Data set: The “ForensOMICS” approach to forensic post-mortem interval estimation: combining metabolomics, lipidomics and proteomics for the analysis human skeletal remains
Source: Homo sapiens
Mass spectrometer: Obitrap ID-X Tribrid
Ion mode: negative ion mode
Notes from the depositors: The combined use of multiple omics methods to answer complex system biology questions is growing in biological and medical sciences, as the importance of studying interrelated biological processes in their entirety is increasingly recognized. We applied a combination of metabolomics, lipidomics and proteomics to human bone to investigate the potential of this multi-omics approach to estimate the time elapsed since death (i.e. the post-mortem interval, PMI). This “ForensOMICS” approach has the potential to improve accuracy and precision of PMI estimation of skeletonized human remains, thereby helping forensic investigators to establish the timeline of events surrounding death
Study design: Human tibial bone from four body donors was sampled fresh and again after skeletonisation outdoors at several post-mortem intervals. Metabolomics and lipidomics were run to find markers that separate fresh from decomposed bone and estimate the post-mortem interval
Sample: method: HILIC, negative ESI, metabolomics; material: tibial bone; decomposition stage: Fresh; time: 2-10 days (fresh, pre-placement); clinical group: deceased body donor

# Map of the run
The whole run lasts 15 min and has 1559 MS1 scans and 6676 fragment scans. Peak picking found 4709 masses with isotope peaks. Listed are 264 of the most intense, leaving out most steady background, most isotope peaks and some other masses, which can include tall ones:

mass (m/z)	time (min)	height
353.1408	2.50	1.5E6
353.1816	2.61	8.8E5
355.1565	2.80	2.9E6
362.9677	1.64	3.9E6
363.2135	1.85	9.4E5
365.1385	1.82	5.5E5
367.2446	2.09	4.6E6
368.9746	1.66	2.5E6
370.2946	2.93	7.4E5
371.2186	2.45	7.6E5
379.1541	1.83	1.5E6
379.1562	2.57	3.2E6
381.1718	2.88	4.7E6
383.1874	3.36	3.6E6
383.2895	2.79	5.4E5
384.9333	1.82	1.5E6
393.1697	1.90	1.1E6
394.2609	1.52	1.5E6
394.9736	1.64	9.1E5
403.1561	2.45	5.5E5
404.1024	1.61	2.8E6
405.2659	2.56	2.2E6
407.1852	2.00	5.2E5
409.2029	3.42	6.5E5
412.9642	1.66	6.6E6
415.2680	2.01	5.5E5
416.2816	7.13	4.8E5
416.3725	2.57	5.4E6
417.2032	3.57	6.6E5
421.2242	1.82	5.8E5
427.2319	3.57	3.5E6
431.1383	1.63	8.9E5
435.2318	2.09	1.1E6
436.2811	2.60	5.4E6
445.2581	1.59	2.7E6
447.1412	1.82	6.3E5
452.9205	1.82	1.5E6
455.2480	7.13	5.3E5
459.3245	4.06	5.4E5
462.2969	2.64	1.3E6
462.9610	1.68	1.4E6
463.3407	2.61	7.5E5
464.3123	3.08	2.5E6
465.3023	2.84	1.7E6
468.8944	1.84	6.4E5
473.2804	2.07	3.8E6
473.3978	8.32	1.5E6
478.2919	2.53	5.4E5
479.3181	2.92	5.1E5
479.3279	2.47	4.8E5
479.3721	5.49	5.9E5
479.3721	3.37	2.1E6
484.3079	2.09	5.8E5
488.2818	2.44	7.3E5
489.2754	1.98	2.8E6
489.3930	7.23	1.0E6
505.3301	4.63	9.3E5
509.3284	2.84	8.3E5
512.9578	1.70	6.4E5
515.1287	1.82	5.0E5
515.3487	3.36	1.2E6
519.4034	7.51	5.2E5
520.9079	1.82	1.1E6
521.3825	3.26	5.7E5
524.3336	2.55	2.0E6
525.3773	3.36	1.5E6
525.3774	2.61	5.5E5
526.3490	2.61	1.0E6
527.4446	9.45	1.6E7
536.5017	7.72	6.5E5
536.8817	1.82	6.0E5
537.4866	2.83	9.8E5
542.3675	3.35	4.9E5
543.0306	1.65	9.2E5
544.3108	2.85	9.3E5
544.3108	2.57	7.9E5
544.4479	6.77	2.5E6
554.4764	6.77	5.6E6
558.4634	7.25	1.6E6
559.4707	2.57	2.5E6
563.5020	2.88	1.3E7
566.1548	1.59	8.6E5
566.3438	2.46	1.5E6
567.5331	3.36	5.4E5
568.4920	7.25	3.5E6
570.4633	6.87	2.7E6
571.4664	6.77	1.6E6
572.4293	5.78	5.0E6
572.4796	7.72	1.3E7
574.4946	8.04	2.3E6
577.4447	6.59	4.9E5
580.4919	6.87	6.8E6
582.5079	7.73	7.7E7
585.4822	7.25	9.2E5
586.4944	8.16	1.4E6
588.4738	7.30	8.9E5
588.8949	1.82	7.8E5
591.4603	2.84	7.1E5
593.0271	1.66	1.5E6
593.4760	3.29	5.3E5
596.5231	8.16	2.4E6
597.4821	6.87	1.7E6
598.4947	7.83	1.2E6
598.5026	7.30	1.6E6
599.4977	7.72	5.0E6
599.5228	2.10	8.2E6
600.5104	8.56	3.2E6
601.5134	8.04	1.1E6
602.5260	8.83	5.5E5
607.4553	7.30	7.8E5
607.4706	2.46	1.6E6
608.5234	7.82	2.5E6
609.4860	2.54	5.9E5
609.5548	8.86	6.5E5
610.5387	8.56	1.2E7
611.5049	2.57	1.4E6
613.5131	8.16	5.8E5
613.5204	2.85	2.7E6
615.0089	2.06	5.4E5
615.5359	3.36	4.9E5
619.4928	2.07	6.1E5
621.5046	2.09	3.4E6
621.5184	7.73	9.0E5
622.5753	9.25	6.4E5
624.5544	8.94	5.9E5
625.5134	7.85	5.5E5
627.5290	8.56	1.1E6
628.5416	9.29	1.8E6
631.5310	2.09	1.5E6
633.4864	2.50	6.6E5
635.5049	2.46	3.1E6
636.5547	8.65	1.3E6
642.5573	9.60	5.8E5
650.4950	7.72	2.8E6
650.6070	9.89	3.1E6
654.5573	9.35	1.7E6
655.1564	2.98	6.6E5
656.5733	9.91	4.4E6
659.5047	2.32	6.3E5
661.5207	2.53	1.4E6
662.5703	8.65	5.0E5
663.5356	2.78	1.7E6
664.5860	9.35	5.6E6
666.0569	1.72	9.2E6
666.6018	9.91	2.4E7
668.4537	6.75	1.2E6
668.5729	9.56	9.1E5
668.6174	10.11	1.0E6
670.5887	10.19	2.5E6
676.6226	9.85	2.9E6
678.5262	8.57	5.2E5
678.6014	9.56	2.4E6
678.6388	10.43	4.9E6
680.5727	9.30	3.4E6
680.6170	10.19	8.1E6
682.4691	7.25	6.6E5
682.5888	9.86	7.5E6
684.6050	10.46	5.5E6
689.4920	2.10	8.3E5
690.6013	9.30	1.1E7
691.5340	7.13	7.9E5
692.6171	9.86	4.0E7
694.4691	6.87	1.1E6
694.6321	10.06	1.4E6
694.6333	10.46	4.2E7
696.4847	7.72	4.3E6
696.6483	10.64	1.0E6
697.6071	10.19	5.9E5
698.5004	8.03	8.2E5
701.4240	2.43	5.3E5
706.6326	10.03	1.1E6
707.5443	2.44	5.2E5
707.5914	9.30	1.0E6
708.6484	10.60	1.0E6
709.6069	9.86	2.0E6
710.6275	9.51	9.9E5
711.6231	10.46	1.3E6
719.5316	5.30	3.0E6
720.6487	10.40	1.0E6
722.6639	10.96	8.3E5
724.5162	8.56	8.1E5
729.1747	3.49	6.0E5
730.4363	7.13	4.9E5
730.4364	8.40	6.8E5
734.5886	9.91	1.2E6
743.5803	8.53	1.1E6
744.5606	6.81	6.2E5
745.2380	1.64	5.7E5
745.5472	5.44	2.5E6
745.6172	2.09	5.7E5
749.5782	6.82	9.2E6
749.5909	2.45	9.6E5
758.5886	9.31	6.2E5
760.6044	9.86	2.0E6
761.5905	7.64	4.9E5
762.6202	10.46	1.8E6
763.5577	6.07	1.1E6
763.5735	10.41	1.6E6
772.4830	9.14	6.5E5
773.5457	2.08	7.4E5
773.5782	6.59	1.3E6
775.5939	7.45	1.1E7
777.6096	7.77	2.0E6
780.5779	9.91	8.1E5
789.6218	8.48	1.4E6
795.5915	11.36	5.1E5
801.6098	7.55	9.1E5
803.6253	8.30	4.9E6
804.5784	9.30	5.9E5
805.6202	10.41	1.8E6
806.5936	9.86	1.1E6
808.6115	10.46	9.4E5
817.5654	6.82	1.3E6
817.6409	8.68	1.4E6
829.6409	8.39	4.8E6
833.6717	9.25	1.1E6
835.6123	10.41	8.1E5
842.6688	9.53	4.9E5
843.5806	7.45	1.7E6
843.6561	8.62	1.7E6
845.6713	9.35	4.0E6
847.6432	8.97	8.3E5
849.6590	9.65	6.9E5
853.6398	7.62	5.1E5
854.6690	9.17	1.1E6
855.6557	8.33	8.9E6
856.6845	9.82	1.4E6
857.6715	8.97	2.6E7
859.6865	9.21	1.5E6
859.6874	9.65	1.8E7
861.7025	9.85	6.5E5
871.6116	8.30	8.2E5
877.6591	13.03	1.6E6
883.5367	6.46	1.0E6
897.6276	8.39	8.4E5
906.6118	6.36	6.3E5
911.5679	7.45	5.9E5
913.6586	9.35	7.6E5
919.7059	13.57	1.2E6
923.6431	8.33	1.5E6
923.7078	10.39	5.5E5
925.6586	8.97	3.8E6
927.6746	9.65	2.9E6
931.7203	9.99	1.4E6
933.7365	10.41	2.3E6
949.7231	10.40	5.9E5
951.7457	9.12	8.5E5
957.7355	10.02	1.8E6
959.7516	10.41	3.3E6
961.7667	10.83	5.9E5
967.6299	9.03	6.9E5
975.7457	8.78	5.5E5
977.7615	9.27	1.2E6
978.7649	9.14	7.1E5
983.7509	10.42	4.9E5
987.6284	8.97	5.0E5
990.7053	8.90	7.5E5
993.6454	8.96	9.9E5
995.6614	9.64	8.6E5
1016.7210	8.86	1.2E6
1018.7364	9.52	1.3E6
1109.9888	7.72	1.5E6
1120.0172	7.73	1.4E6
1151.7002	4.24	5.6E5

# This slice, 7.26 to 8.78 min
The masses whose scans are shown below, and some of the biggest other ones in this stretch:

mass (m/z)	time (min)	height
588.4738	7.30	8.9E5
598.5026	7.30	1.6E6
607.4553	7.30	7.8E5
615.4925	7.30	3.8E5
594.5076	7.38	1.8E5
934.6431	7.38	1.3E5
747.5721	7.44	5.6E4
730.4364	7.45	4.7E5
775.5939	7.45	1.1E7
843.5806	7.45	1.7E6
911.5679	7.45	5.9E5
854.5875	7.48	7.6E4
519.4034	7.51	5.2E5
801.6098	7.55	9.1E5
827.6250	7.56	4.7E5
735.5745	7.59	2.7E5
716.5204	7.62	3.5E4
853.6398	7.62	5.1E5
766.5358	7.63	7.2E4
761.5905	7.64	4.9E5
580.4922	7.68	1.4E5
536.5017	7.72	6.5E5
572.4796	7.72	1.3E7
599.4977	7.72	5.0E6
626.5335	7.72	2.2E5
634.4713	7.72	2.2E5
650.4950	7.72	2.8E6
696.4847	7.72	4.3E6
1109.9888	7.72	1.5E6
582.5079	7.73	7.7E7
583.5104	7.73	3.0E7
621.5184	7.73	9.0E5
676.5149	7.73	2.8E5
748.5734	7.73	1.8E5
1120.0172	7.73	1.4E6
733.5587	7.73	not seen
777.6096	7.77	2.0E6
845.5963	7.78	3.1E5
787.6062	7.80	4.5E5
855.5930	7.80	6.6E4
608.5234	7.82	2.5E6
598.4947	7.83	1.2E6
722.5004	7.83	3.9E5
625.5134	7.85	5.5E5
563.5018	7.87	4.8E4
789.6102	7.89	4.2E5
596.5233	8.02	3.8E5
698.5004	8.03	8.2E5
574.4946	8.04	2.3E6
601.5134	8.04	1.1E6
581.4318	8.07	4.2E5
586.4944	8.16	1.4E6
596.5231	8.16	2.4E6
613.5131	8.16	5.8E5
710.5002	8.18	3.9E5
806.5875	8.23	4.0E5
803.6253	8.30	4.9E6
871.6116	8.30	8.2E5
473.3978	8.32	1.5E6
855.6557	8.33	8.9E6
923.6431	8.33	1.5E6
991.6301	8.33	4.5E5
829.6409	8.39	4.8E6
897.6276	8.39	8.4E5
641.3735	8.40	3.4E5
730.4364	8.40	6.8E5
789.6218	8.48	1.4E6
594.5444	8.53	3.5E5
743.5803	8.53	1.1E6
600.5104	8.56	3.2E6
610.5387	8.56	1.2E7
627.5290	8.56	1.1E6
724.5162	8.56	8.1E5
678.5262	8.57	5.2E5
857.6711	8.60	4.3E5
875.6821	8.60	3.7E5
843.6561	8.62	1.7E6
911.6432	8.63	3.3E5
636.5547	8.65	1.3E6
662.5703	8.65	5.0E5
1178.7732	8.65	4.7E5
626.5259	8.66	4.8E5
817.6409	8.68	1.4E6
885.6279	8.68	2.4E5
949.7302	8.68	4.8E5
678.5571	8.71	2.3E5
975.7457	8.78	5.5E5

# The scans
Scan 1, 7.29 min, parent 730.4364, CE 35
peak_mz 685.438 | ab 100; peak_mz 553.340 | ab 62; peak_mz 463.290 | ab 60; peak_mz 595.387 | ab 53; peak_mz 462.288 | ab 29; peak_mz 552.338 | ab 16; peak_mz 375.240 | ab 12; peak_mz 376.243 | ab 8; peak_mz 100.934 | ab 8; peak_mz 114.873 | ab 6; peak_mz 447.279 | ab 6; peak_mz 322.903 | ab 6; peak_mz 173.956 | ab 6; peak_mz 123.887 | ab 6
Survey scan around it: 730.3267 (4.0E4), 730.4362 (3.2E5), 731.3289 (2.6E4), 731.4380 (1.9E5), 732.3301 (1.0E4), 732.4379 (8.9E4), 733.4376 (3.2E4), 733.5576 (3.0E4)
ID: Tentative formulas, best first: C37H64NO13- 0.52. Assuming C37H64NO13-: peaks explained: 595.387 C33H55O9-, 553.340 C30H49O9-, 552.338 C26H50NO11-, 463.290 C23H43O9-, 462.288 C26H40NO6-. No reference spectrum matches.

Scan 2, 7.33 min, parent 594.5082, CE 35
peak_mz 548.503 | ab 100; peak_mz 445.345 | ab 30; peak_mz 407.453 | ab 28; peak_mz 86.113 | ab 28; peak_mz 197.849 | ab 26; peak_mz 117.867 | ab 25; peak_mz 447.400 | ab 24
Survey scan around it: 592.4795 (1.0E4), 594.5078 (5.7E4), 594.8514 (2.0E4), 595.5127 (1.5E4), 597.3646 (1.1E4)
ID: Tentative composition C36H68NO5-.

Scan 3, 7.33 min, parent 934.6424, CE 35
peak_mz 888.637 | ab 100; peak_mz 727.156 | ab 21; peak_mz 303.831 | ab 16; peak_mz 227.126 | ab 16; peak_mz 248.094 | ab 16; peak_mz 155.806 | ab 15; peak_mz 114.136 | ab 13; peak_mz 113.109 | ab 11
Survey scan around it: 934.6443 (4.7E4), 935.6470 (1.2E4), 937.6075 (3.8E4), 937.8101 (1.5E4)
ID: Ion formula C49H92NO15-; adduct and structure open. (p = 0.97). Likely class: Sphingolipids. This scan alone may not settle the call.
Annotated peaks:
m/z 888.637 C48H90NO13- loss of CH2O2
m/z 248.094 C13H14NO4-
m/z 227.126 C12H19O4-

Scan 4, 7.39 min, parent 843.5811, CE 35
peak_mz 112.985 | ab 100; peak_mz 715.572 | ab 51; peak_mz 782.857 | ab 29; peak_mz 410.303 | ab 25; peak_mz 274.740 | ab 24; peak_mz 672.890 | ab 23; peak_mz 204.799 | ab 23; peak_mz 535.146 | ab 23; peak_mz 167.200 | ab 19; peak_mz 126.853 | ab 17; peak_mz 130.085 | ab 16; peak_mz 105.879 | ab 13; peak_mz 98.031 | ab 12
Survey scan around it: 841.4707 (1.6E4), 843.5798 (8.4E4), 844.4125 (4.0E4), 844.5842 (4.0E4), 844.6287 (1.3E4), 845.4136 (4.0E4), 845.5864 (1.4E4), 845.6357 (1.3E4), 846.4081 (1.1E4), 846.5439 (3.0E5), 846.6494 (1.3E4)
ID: Ion formula C43H85N2NaO10P-; adduct and structure open. This ion alone may not settle the call.

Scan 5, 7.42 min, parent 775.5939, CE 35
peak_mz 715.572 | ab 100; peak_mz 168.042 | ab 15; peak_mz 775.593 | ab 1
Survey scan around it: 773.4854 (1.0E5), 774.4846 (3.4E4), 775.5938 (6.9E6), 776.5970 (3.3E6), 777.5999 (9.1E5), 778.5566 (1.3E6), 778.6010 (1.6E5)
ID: [M+HCOO]- of SM 36:1;O2, C41H83N2O6P. (p = 0.96).
Annotated peaks:
m/z 775.593 C42H84N2O8P- (precursor)
m/z 715.572 C40H80N2O6P- loss of C2H4O2
m/z 168.042 C4H11NO4P-

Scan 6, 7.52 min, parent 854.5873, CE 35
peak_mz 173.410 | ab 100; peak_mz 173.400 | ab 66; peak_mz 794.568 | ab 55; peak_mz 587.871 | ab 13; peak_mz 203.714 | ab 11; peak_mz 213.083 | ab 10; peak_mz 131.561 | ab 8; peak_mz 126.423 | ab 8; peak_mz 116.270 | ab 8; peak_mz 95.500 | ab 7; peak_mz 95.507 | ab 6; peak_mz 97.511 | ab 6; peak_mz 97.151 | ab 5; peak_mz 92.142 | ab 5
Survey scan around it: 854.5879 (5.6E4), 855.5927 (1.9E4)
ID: Tentative composition C47H85NO10P-. Much of the strong signal is not assigned to this ion.

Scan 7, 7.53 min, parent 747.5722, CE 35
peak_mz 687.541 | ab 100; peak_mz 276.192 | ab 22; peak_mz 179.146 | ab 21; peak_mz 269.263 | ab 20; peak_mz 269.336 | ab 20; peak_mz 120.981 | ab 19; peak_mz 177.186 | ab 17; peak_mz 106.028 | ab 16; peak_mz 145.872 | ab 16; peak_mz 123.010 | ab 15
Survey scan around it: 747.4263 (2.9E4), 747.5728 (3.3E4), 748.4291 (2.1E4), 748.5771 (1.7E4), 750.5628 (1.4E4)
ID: Tentative composition C45H79O8-. This scan alone may not settle the call. Much of the strong signal is not assigned to this ion.

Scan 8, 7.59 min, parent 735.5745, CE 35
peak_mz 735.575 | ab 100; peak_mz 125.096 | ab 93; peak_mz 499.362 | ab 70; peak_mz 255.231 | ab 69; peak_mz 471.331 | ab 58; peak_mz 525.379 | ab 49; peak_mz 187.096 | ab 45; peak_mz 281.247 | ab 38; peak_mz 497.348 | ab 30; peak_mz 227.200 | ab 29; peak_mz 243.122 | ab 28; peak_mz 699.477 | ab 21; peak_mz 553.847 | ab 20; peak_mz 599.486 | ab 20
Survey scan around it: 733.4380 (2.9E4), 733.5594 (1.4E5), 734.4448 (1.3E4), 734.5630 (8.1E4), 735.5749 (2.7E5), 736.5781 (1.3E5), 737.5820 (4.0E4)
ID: C44H79O8-; most likely C44H80O8 as [M-H]-. No structure assigned. (p = 0.96). Likely class: Glycerolipids.
Annotated peaks:
m/z 735.575 C44H79O8- (precursor)
m/z 599.486 C35H67O7-
m/z 525.379 C30H53O7-
m/z 499.362 C28H51O7-
m/z 497.348 C28H49O7-
m/z 471.331 C26H47O7-
m/z 281.247 C18H33O2-
m/z 255.231 C16H31O2-
m/z 243.122 C12H19O5-
m/z 227.200 C14H27O2-
m/z 187.096 C9H15O4-
m/z 125.096 C8H13O-

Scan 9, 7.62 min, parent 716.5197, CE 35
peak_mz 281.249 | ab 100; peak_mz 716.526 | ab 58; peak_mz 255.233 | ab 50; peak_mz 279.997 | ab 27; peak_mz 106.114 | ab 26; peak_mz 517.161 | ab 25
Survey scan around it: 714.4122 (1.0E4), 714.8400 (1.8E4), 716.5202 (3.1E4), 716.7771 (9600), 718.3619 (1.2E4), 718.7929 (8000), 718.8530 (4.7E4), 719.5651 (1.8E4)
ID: C39H75NO8P-; most likely C39H76NO8P as [M-H]-. No structure assigned. (p = 0.72).
Annotated peaks:
m/z 716.526 C39H75NO8P- (precursor)
m/z 281.249 C18H33O2-
m/z 255.233 C16H31O2-

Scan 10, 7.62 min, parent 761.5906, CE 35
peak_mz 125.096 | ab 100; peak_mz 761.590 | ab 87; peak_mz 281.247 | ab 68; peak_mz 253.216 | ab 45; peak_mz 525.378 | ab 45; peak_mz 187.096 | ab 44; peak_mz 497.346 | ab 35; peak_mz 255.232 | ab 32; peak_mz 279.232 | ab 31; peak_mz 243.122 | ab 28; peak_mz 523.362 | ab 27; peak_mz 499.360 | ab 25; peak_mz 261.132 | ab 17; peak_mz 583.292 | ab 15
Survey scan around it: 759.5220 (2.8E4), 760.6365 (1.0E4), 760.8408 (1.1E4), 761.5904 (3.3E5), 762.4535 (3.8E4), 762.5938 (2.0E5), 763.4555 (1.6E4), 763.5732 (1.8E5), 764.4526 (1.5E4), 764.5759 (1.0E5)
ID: Tentative composition C46H81O8-.
Annotated peaks:
m/z 761.590 C46H81O8- (precursor)
m/z 525.378 C30H53O7-
m/z 523.362 C30H51O7-
m/z 499.360 C28H51O7-
m/z 497.346 C28H49O7-
m/z 281.247 C18H33O2-
m/z 279.232 C18H31O2-
m/z 261.132 C12H21O6-
m/z 255.232 C16H31O2-
m/z 253.216 C16H29O2-
m/z 243.122 C12H19O5-
m/z 187.096 C9H15O4-
m/z 125.096 C8H13O-

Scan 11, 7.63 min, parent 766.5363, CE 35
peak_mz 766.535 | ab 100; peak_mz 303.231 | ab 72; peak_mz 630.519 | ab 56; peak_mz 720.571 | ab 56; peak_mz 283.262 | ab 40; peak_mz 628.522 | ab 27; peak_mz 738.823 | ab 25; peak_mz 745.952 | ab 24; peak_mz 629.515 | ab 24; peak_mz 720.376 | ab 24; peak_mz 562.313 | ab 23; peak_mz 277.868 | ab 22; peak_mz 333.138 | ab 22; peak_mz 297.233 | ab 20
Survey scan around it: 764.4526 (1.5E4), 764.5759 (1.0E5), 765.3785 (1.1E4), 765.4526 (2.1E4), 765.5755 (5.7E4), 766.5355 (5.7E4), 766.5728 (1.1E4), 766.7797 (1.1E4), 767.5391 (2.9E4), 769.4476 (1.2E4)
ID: Tentatively the lipid PE 38:4 (C43H78NO8P, [M-H]-). (p = 0.68).
Annotated peaks:
m/z 766.535 C43H77NO8P- (precursor)
m/z 630.519 C36H73NO5P-
m/z 629.515 C40H69O5-
m/z 303.231 C20H31O2-
m/z 283.262 C18H35O2-

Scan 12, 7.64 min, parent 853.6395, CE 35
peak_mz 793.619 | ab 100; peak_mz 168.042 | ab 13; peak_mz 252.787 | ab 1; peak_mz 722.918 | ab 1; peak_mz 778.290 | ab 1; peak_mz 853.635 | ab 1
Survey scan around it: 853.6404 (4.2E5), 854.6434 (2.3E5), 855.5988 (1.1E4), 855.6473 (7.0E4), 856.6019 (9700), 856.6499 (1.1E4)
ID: Tentatively the lipid PE-Cer 44:4;O2 (C46H87N2O6P, [M+CH3COO]-). This scan alone may not settle the call. (p = 0.69).
Annotated peaks:
m/z 853.635 C48H90N2O8P- (precursor)
m/z 793.619 C46H86N2O6P- loss of C2H4O2
m/z 168.042 C4H11NO4P-

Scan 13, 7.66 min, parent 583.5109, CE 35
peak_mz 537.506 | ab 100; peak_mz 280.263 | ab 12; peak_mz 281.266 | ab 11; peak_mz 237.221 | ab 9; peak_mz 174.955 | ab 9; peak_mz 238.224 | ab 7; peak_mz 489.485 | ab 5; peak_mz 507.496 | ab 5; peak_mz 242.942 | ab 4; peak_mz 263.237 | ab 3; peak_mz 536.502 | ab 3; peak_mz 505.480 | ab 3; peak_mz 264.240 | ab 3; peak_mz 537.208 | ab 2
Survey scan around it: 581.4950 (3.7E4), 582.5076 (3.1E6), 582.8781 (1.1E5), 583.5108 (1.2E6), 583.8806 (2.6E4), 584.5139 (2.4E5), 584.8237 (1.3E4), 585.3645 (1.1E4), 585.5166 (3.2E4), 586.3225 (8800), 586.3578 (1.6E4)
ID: Ion formula C35H68NO5-; adduct and structure open. (p = 0.98) Likely class: Sphingolipids. What was isolated is the M+1 isotope of that ion.

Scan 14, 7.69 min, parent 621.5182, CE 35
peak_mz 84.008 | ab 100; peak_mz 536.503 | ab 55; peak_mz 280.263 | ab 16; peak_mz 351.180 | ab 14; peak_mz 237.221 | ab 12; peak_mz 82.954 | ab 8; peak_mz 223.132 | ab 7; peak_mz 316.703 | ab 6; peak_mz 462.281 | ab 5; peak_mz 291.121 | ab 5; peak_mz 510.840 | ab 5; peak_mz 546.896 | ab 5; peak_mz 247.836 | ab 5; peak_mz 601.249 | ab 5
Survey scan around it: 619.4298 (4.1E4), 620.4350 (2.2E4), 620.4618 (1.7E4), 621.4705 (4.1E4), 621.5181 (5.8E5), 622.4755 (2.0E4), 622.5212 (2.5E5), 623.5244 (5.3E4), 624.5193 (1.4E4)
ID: Tentative formulas, best first: C37H69N2O5- 0.25. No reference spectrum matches.

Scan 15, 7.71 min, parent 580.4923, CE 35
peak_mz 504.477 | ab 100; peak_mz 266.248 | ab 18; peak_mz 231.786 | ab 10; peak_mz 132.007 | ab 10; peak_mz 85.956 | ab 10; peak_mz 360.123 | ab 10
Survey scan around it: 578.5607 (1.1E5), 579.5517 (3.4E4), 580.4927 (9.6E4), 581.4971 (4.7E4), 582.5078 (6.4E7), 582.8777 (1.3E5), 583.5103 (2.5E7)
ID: Tentative composition C35H66NO5-. (p = 0.65).
Annotated peaks:
m/z 504.477 C33H62NO2- loss of C2H4O3
m/z 266.248 C17H32NO-

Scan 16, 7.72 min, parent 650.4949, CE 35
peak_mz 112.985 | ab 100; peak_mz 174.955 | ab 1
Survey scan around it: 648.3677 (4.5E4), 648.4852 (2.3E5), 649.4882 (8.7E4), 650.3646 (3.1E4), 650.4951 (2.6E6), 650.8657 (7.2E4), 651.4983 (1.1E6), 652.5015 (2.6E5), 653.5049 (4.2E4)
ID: Tentatively the lipid Cer 34:1;O2 (C34H67NO3, [M+CF3COO]-). This ion alone may not settle the call. (p = 0.56).
Annotated peaks:
m/z 112.985 C2F3O2-

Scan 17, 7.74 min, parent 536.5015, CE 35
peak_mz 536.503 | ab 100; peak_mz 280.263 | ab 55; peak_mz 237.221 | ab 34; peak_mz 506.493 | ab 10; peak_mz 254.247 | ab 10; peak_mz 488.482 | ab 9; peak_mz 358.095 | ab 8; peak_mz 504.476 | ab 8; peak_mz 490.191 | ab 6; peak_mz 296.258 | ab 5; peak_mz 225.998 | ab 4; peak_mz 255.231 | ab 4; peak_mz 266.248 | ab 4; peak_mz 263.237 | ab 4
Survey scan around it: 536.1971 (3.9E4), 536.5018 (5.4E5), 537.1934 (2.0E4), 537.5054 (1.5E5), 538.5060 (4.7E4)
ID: Appears at about the same time as scan 16, and the two masses fit one molecule, C34H67NO3, as [M+CF3COO]- there and [M-H]- here. Lipid Cer 34:1;O2 (C34H67NO3, [M-H]-), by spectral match. Belongs to ceramide.
Annotated peaks:
m/z 536.503 C34H66NO3- (precursor)
m/z 506.493 C33H64NO2- loss of CH2O
m/z 504.476 C33H62NO2- loss of CH4O
m/z 488.482 C33H62NO- loss of CH4O2
m/z 296.258 C18H34NO2-
m/z 280.263 C18H34NO-
m/z 263.237 C18H31O-
m/z 255.231 C16H31O2-
m/z 254.247 C16H32NO-
m/z 237.221 C16H29O-

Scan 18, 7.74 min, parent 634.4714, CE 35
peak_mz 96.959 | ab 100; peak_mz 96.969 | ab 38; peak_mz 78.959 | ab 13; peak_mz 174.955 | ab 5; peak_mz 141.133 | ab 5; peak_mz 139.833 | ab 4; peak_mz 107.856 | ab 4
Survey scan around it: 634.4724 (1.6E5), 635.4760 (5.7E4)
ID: Tentative formulas, best first: C34H70NO5P2- 0.19. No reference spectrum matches.

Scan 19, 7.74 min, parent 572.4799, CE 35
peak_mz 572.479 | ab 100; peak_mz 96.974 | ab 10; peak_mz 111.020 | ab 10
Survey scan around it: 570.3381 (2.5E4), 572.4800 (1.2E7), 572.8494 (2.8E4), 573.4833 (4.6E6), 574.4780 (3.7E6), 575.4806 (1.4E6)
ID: Appears at about the same time as scan 17, and the two masses fit one molecule, C34H67NO3, as [M-H]- there and [M+Cl]- here. That would make the ion C34H67ClNO3-.

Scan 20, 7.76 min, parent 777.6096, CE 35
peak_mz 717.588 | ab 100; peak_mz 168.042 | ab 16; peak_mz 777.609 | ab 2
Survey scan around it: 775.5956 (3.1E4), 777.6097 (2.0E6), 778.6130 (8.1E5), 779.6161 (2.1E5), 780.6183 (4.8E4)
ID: [M+HCOO]- of SM 36:0;O2, C41H85N2O6P. (p = 0.96).
Annotated peaks:
m/z 777.609 C42H86N2O8P- (precursor)
m/z 717.588 C40H82N2O6P- loss of C2H4O2
m/z 168.042 C4H11NO4P-

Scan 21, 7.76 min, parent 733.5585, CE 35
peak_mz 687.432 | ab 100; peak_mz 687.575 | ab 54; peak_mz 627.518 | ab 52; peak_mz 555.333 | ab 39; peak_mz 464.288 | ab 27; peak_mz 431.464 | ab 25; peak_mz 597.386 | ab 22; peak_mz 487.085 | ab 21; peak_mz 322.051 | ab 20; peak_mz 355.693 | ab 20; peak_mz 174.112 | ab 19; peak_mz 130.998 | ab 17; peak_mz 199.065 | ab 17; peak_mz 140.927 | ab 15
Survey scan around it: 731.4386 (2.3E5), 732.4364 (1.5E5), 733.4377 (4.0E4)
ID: Tentative composition C44H77O8-. This scan alone may not settle the call. Much of the strong signal is not assigned to this ion.

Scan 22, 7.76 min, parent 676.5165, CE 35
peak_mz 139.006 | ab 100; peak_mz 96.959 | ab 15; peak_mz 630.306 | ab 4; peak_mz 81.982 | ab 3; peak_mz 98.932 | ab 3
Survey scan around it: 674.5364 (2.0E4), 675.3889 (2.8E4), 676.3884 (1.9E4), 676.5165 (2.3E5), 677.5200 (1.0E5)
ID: Ion formula C38H71NNaO7-; adduct and structure open. This ion alone may not settle the call. Much of the strong signal is not assigned to this ion.

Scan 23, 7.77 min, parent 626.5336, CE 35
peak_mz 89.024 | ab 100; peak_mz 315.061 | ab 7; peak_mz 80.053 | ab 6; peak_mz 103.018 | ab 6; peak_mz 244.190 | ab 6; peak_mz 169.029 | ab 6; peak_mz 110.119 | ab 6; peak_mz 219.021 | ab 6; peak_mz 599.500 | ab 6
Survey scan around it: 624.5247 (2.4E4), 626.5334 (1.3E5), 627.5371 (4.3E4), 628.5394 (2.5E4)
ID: Tentative composition C37H72NO6-. This scan alone may not settle the call. (p = 0.70).
Annotated peaks:
m/z 244.190 C13H26NO3-
m/z 89.024 C3H5O3-

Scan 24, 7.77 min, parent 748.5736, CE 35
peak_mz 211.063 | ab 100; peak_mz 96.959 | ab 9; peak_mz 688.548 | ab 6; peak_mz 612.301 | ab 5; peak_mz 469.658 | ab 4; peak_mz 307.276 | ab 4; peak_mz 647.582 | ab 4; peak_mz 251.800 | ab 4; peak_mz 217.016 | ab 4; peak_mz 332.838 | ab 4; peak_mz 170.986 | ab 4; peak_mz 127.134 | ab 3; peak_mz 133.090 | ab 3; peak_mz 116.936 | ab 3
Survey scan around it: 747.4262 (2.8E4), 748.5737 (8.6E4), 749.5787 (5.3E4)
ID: Tentative formulas, best first: C41H84NO6P2- 0.43. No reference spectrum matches.

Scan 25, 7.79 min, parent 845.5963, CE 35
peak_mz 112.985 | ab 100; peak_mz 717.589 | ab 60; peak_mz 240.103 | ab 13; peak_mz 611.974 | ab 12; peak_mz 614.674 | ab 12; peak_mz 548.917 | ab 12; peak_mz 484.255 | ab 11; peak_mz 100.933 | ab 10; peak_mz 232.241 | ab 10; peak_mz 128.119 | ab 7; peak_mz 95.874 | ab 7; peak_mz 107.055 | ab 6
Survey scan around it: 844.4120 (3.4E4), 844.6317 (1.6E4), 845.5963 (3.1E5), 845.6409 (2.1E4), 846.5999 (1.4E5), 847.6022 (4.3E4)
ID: Comes out with scan 20, and together they fit one molecule, C41H85N2O6P, as [M+HCOO]- there and [M+HCOO+HCOONa]- here. The ion is then C43H87N2NaO10P-.
Annotated peaks:
m/z 240.103 C15H14NO2-
m/z 112.985 C2H2NaO4-

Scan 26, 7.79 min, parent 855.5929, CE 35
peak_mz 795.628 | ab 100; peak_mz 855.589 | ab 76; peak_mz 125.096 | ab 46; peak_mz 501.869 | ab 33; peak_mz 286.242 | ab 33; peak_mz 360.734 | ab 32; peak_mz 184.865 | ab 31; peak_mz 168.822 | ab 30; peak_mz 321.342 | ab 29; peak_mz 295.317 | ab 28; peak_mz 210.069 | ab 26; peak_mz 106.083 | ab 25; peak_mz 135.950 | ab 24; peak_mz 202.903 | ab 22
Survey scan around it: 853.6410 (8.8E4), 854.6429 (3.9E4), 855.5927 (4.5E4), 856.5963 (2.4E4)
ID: Tentative composition C49H84NaO10-. This ion alone may not settle the call. Much of the strong signal is not assigned to this ion.

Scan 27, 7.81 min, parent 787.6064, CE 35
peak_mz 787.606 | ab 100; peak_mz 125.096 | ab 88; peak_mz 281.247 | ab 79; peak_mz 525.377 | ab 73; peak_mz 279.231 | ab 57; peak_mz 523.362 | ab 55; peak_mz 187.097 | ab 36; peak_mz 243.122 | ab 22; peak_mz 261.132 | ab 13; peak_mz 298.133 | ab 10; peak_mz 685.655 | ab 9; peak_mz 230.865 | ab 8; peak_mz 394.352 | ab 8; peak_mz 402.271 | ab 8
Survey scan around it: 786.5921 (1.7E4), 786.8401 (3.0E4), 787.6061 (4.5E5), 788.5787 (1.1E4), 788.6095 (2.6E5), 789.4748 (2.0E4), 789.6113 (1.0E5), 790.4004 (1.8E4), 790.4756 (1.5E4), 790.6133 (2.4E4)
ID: Tentative composition C48H83O8-.
Annotated peaks:
m/z 787.606 C48H83O8- (precursor)
m/z 525.377 C30H53O7-
m/z 523.362 C30H51O7-
m/z 281.247 C18H33O2-
m/z 279.231 C18H31O2-
m/z 261.132 C12H21O6-
m/z 243.122 C12H19O5-
m/z 187.097 C9H15O4-
m/z 125.096 C8H13O-

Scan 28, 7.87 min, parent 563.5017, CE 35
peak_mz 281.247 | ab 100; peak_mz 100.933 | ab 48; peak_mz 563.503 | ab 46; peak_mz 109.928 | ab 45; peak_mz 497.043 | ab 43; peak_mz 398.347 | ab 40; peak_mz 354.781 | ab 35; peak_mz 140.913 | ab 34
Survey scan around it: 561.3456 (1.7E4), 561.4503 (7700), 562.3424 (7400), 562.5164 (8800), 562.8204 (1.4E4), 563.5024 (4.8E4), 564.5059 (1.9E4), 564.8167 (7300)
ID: Ion formula C36H67O4-; adduct and structure open. This scan alone may not settle the call. Much of the strong signal is not assigned to this ion.

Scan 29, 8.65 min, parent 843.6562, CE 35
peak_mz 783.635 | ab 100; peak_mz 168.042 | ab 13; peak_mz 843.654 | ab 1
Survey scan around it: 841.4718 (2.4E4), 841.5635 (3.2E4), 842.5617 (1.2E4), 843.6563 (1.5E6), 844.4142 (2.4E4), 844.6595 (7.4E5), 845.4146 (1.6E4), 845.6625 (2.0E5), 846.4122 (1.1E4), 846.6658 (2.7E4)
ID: [M+HCOO]- of SM 41:2;O2, C46H91N2O6P. (p = 0.98).
Annotated peaks:
m/z 843.654 C47H92N2O8P- (precursor)
m/z 783.635 C45H88N2O6P- loss of C2H4O2
m/z 168.042 C4H11NO4P-

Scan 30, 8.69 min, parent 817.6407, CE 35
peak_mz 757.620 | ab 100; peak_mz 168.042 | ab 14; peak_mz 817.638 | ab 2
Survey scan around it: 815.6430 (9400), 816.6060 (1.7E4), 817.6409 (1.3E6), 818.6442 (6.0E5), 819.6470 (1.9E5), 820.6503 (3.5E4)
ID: [M+HCOO]- of SM 39:1;O2, C44H89N2O6P. (p = 0.99).
Annotated peaks:
m/z 817.638 C45H90N2O8P- (precursor)
m/z 757.620 C43H86N2O6P- loss of C2H4O2
m/z 168.042 C4H11NO4P-

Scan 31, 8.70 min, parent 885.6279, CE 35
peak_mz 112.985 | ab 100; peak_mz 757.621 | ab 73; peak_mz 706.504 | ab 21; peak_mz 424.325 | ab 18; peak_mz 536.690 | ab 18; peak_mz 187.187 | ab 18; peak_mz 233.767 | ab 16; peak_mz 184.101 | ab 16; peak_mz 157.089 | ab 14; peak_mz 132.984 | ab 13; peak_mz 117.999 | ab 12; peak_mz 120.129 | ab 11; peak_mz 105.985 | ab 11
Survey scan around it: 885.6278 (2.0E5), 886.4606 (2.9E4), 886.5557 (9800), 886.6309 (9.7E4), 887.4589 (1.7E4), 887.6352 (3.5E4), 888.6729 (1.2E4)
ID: Comes out with scan 30, and the two masses fit one molecule, C44H89N2O6P, as [M+HCOO]- there and [M+HCOO+HCOONa]- here. So this ion is probably C46H91N2NaO10P-.
Annotated peaks:
m/z 424.325 C21H46NO7-
m/z 112.985 C2H2NaO4-

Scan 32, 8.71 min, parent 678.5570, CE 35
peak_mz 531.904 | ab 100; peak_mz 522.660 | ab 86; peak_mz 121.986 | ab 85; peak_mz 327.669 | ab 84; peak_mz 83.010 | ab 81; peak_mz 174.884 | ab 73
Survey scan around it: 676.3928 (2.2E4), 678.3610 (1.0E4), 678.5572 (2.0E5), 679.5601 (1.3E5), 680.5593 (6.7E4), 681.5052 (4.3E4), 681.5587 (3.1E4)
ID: Likely inorganic or metal-containing ion. (p = 0.65)

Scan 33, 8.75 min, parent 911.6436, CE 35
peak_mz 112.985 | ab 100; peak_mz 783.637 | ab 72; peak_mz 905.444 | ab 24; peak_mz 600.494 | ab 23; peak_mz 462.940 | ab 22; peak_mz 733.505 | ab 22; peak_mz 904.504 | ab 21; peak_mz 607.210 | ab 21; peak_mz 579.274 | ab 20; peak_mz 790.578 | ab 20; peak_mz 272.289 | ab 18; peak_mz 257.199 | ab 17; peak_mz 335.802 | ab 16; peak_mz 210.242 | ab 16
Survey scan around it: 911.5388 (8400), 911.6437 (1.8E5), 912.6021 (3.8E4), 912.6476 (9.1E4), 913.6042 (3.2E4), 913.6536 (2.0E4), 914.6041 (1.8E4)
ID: Appears at about the same time as scan 29, and the two masses fit one molecule, C46H91N2O6P, as [M+HCOO]- there and [M+HCOO+HCOONa]- here. The ion is then C48H93N2NaO10P-.
Annotated peaks:
m/z 112.985 C2H2NaO4-

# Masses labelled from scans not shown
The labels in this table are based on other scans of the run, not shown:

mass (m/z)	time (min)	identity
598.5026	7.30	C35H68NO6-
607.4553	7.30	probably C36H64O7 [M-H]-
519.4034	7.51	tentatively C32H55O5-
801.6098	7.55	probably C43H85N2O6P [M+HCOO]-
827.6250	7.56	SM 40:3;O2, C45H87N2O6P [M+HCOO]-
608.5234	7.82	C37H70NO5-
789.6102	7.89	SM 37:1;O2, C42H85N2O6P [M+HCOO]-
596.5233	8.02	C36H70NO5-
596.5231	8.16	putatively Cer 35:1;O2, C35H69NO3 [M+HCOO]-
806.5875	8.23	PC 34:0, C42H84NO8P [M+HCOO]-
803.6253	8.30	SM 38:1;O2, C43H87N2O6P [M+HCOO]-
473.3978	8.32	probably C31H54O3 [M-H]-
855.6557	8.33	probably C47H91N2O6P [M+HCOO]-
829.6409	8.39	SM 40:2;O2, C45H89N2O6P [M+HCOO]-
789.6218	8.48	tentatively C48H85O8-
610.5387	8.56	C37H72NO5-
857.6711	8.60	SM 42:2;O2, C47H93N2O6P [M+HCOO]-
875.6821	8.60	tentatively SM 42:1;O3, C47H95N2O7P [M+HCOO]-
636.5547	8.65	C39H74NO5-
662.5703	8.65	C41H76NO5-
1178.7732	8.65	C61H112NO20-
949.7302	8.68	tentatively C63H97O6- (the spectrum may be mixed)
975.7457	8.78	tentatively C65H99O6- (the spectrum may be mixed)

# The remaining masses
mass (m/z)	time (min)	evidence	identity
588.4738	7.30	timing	probably [M+Cl]- of the molecule that gives 598.5026 (C34H67NO4)
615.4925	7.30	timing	probably [M+NO3]- of the molecule that gives 598.5026 (C34H67NO4)
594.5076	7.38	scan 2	tentatively C36H68NO5-
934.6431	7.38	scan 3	probably C49H92NO15-
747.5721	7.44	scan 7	tentatively C45H79O8- (the spectrum may be mixed)
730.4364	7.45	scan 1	unlabelled
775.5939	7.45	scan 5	SM 36:1;O2, C41H83N2O6P [M+HCOO]-
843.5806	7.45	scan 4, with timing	probably [M+HCOO+HCOONa]- of the molecule that gives 775.5939 (SM 36:1;O2)
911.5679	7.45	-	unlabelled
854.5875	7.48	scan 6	tentatively C47H85NO10P- (the spectrum may be mixed)
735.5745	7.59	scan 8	probably C44H80O8 [M-H]-
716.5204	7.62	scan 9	probably C39H76NO8P [M-H]-
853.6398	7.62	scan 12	tentatively PE-Cer 44:4;O2, C46H87N2O6P [M+CH3COO]-
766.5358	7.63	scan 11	tentatively PE 38:4, C43H78NO8P [M-H]-
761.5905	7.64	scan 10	tentatively C46H81O8-
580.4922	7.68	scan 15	tentatively C35H66NO5-
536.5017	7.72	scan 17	putatively Cer 34:1;O2, C34H67NO3 [M-H]-
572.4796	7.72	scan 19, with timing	probably [M+Cl]- of the molecule that gives 536.5017 (putatively Cer 34:1;O2)
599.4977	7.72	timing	probably [M+NO3]- of the molecule that gives 536.5017 (putatively Cer 34:1;O2)
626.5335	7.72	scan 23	tentatively C37H72NO6-
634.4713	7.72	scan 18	unlabelled
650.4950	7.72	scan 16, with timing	probably [M+CF3COO]- of the molecule that gives 536.5017 (putatively Cer 34:1;O2)
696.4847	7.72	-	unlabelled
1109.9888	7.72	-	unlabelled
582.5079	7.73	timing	probably [M+HCOO]- of the molecule that gives 536.5017 (putatively Cer 34:1;O2)
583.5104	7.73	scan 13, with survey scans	probably an isotope peak of 582.5079
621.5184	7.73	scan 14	unlabelled
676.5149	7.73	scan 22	probably C38H71NNaO7- (the spectrum may be mixed)
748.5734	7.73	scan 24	unlabelled
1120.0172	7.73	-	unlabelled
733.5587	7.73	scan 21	tentatively C44H77O8- (the spectrum may be mixed) (not in the survey scan, so doubtful)
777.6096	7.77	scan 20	SM 36:0;O2, C41H85N2O6P [M+HCOO]-
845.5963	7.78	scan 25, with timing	probably [M+HCOO+HCOONa]- of the molecule that gives 777.6096 (SM 36:0;O2)
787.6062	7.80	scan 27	tentatively C48H83O8-
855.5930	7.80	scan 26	tentatively C49H84NaO10- (the spectrum may be mixed)
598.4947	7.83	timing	probably [M+Cl]- of the molecule that gives 608.5234 (C36H69NO3)
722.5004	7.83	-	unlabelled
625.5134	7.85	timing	probably [M+NO3]- of the molecule that gives 608.5234 (C36H69NO3)
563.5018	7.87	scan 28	probably C36H67O4- (the spectrum may be mixed)
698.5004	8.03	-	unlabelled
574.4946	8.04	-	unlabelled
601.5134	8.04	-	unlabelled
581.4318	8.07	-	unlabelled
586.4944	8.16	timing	probably [M+Cl]- of the molecule that gives 596.5231 (putatively Cer 35:1;O2)
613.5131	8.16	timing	probably [M+NO3]- of the molecule that gives 596.5231 (putatively Cer 35:1;O2)
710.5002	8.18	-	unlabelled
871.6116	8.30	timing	probably [M+HCOO+HCOONa]- of the molecule that gives 803.6253 (SM 38:1;O2)
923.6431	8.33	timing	probably [M+HCOO+HCOONa]- of the molecule that gives 855.6557 (C47H91N2O6P)
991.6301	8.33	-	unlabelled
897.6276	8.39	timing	probably [M+HCOO+HCOONa]- of the molecule that gives 829.6409 (SM 40:2;O2)
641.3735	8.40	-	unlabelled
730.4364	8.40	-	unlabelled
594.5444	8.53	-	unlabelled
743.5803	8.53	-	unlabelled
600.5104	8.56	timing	probably [M+Cl]- of the molecule that gives 610.5387 (C36H71NO3)
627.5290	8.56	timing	probably [M+NO3]- of the molecule that gives 610.5387 (C36H71NO3)
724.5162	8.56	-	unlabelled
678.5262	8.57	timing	probably [M+HCOO+HCOONa]- of the molecule that gives 610.5387 (C36H71NO3)
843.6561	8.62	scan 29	SM 41:2;O2, C46H91N2O6P [M+HCOO]-
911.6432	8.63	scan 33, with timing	probably [M+HCOO+HCOONa]- of the molecule that gives 843.6561 (SM 41:2;O2)
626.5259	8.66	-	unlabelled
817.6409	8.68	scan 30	SM 39:1;O2, C44H89N2O6P [M+HCOO]-
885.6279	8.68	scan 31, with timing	probably [M+HCOO+HCOONa]- of the molecule that gives 817.6409 (SM 39:1;O2)
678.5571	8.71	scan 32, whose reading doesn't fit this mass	unlabelled

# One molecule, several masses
- At 7.30 min, 3 masses probably come from one molecule, C34H67NO4: 598.5026 [M+HCOO]-, 588.4738 [M+Cl]- and 615.4925 [M+NO3]-.
- At 7.45 min, 2 masses probably come from one molecule, SM 36:1;O2 (C41H83N2O6P): 775.5939 [M+HCOO]- and 843.5806 [M+HCOO+HCOONa]-.
- At 7.72 min, 5 masses probably come from one molecule, putatively Cer 34:1;O2 (C34H67NO3): 536.5017 [M-H]-, 582.5079 [M+HCOO]-, 572.4796 [M+Cl]-, 599.4977 [M+NO3]- and 650.4950 [M+CF3COO]-.
- At 7.77 min, 2 masses probably come from one molecule, SM 36:0;O2 (C41H85N2O6P): 777.6096 [M+HCOO]- and 845.5963 [M+HCOO+HCOONa]-.
- At 7.82 min, 3 masses probably come from one molecule, C36H69NO3: 608.5234 [M+HCOO]-, 598.4947 [M+Cl]- and 625.5134 [M+NO3]-.
- At 8.16 min, 3 masses probably come from one molecule, putatively Cer 35:1;O2 (C35H69NO3): 596.5231 [M+HCOO]-, 586.4944 [M+Cl]- and 613.5131 [M+NO3]-.
- At 8.30 min, 2 masses probably come from one molecule, SM 38:1;O2 (C43H87N2O6P): 803.6253 [M+HCOO]- and 871.6116 [M+HCOO+HCOONa]-.
- At 8.33 min, 2 masses probably come from one molecule, C47H91N2O6P: 855.6557 [M+HCOO]- and 923.6431 [M+HCOO+HCOONa]-.
- At 8.39 min, 2 masses probably come from one molecule, SM 40:2;O2 (C45H89N2O6P): 829.6409 [M+HCOO]- and 897.6276 [M+HCOO+HCOONa]-.
- At 8.56 min, 4 masses probably come from one molecule, C36H71NO3: 610.5387 [M+HCOO]-, 600.5104 [M+Cl]-, 627.5290 [M+NO3]- and 678.5262 [M+HCOO+HCOONa]-.
- At 8.62 min, 2 masses probably come from one molecule, SM 41:2;O2 (C46H91N2O6P): 843.6561 [M+HCOO]- and 911.6432 [M+HCOO+HCOONa]-.
- At 8.68 min, 2 masses probably come from one molecule, SM 39:1;O2 (C44H89N2O6P): 817.6409 [M+HCOO]- and 885.6279 [M+HCOO+HCOONa]-.